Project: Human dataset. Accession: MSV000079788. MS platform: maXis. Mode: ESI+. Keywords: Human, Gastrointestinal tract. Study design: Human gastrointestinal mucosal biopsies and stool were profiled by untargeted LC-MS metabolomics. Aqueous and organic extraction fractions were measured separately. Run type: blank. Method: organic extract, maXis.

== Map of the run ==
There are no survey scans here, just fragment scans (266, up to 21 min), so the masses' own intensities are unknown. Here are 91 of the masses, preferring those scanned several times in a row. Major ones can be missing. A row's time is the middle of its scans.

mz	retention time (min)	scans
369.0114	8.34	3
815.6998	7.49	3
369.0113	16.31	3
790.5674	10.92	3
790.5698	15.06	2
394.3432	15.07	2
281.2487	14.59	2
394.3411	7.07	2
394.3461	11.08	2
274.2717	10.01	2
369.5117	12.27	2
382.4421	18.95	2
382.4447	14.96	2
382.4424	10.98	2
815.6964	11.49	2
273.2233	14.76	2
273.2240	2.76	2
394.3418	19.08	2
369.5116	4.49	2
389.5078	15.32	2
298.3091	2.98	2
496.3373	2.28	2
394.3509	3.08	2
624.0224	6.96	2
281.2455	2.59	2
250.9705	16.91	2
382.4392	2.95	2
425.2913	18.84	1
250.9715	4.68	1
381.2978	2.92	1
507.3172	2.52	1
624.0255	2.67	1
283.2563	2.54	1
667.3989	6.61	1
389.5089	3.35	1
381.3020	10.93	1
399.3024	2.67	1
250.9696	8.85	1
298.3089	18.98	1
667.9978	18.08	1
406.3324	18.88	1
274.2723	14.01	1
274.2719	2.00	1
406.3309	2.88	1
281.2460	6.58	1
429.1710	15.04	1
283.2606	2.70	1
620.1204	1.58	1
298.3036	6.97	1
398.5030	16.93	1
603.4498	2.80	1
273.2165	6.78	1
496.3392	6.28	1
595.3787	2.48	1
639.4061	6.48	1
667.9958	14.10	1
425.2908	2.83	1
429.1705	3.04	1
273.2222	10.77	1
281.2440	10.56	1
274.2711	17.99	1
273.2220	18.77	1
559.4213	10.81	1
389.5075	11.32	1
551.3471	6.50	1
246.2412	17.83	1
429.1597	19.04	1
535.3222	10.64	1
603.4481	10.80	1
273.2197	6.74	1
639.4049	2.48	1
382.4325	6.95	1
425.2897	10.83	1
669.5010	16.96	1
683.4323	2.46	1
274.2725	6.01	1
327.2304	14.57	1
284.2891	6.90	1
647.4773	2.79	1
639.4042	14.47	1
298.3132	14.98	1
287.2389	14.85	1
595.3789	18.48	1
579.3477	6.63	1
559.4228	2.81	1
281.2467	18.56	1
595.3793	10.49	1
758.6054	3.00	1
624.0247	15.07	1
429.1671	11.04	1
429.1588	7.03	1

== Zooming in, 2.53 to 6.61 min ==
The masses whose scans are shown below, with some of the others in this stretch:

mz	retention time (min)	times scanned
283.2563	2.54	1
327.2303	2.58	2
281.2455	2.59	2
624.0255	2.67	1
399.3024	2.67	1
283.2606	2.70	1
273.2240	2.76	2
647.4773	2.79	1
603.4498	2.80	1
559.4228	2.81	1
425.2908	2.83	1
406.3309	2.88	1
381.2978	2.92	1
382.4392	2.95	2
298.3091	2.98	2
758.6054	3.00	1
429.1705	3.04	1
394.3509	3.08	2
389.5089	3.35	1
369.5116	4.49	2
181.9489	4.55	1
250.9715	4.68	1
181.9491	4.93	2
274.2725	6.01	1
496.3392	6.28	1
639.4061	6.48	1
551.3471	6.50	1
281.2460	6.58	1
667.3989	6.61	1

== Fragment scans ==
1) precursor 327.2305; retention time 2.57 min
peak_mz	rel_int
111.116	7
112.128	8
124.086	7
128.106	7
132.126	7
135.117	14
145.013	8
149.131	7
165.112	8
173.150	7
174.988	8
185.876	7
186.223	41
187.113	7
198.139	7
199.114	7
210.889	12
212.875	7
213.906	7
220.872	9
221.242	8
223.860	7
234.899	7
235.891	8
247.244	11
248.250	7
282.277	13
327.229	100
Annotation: Tentative composition C22H31O2+.

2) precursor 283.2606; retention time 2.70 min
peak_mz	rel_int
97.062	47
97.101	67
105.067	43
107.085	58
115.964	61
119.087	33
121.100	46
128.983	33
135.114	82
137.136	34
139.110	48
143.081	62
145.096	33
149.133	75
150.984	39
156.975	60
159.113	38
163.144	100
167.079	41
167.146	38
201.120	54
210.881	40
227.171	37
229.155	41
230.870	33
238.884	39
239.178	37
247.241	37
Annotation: Tentative composition C18H35O2+. This scan alone may not settle the call. Much of the strong signal is not assigned to this ion.

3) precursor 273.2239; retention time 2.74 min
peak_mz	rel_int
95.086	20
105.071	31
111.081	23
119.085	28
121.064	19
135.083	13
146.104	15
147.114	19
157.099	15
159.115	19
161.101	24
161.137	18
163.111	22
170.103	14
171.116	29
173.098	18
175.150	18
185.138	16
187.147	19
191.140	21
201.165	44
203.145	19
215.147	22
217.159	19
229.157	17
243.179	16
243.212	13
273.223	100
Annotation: Precursor loses CH2O to 243.212. By mass alone: 111.081 C7H11O+, 105.071 C8H9+, 95.086 C7H11+.

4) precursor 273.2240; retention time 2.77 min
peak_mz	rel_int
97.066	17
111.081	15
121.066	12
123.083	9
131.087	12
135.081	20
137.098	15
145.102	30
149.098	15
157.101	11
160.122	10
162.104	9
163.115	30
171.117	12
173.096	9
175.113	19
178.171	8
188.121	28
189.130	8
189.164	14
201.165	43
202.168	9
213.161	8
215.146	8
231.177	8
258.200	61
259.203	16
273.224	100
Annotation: Precursor loses C3H6 to 231.177.

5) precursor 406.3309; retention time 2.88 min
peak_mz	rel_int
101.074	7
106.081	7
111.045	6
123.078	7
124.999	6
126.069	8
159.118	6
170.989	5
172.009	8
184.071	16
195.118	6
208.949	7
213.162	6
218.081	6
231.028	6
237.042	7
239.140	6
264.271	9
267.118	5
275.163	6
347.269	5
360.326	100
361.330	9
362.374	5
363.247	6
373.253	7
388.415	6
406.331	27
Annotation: Tentative composition C25H44NO3+. (p = 0.86).
Peak assignments: 111.045 C6H7O2+; 213.162 C16H21+; 360.326 C24H42NO+; 406.331 precursor

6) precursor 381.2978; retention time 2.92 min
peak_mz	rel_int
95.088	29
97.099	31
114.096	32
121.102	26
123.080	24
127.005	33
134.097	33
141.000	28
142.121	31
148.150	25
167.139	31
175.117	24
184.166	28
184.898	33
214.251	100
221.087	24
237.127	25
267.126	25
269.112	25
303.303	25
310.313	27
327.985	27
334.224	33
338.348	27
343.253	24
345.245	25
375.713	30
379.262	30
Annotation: By mass alone: 134.097 C9H12N+, 121.102 C9H13+.

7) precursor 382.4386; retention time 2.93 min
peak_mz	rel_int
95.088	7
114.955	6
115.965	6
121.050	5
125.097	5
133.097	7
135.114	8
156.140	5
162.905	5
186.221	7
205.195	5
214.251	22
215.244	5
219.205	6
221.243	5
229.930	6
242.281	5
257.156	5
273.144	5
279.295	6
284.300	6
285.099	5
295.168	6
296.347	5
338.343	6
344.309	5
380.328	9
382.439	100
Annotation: Tentative composition C26H56N+.

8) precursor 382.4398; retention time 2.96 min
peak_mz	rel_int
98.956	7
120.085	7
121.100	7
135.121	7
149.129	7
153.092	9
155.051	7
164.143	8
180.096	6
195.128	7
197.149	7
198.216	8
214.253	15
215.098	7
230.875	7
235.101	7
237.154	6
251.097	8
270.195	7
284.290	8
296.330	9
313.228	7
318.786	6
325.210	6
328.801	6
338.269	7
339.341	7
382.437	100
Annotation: Tentative composition C26H56N+.

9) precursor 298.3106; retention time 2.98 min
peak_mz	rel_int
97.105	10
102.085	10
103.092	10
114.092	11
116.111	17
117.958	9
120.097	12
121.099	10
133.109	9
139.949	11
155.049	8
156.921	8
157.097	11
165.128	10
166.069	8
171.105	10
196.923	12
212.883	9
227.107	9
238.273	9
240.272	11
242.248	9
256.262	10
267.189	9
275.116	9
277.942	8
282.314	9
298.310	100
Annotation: Tentative composition C19H40NO+.

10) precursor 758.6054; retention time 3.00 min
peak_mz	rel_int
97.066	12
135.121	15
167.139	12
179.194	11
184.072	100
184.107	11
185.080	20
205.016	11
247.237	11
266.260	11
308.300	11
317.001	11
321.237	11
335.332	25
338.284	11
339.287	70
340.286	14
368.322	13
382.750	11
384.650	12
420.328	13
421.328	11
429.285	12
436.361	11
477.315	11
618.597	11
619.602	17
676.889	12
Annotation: Tentative composition C43H85NO7P+. (p = 0.70). Likely class: Glycerophospholipids.
Peak assignments: 184.072 C5H15NO4P+; 185.080 C9H13O4+; 335.332 C23H43O+; 338.284 C24H36N+; 339.287 C21H39O3+; 340.286 C20H38NO3+; 421.328 C26H45O4+; 618.597 C37H81NO3P+; 619.602 C41H79O3+

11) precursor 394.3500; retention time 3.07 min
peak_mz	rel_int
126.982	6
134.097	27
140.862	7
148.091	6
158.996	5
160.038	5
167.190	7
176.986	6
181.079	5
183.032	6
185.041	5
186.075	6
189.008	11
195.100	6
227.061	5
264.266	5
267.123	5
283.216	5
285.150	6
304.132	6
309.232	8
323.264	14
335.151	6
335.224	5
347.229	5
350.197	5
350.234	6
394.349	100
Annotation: By mass alone: 134.097 C9H12N+.

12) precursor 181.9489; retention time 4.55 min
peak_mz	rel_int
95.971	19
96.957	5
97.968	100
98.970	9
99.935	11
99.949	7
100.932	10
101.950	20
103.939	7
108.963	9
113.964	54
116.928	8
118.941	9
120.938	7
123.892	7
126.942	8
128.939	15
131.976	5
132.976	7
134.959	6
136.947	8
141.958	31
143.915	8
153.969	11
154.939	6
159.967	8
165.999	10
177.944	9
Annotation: Likely inorganic or metal-containing ion. (p = 0.80)

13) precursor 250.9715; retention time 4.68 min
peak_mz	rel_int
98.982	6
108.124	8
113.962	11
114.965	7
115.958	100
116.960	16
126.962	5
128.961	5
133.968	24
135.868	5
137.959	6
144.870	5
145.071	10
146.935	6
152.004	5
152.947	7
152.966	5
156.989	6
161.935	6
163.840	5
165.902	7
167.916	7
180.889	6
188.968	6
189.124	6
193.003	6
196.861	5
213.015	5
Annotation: Tentative formulas, best first: C3H9O9P2+, score 0.08.

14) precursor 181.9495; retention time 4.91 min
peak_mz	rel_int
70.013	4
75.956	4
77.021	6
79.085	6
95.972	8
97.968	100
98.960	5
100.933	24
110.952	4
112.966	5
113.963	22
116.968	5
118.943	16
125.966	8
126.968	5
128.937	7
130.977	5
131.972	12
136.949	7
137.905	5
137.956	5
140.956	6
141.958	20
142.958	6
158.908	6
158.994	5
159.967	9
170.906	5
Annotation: Likely inorganic or metal-containing ion. (p = 0.80)

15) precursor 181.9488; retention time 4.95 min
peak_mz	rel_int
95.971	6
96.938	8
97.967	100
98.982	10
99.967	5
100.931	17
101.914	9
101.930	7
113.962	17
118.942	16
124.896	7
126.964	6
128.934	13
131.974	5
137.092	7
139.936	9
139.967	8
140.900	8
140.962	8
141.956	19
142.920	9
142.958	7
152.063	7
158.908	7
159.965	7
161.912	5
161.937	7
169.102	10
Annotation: Likely inorganic or metal-containing ion. This scan alone may not settle the call. (p = 0.78)

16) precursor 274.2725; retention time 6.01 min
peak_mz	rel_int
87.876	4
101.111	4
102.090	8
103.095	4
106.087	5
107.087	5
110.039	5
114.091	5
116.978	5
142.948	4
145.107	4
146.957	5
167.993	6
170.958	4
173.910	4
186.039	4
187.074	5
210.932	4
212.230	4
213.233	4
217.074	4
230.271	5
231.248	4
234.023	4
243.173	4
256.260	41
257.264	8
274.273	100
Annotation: Tentative composition C16H36NO2+.

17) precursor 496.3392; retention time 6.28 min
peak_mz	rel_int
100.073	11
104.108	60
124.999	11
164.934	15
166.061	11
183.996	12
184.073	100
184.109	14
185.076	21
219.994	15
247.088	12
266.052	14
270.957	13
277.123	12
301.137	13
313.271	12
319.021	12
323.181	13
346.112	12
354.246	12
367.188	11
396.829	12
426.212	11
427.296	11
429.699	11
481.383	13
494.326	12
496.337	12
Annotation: Tentative composition C24H51NO7P+.

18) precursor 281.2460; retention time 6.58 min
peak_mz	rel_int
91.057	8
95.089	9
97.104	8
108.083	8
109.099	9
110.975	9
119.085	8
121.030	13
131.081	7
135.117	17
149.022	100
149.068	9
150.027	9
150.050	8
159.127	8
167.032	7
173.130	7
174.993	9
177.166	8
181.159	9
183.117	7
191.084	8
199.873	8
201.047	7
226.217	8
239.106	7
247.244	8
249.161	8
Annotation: Tentative composition C18H33O2+. Much of the strong signal is not assigned to this ion.

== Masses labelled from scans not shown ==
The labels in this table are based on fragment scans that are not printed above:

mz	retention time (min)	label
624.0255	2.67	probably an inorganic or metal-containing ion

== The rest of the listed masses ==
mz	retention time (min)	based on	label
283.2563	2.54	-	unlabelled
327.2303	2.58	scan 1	tentatively C22H31O2+
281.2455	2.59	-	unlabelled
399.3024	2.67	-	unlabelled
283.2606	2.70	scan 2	tentatively C18H35O2+ (the spectrum may be mixed)
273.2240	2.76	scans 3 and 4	unlabelled
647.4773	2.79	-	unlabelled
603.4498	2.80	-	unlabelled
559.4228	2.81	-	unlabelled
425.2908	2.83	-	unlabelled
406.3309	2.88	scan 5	tentatively C25H44NO3+
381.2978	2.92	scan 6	unlabelled
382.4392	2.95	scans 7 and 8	tentatively C26H56N+
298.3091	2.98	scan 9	tentatively C19H40NO+
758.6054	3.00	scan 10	tentatively C43H85NO7P+
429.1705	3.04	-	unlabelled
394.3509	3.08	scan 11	unlabelled
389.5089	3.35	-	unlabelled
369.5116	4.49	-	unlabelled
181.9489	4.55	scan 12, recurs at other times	probably an inorganic or metal-containing ion (perhaps background, or a peak's tail)
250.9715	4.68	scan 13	unlabelled
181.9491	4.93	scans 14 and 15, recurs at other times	probably an inorganic or metal-containing ion (perhaps background, or a peak's tail)
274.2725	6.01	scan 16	tentatively C16H36NO2+
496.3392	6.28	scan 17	tentatively C24H51NO7P+
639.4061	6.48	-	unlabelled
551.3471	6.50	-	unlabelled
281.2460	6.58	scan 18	tentatively C18H33O2+ (the spectrum may be mixed)
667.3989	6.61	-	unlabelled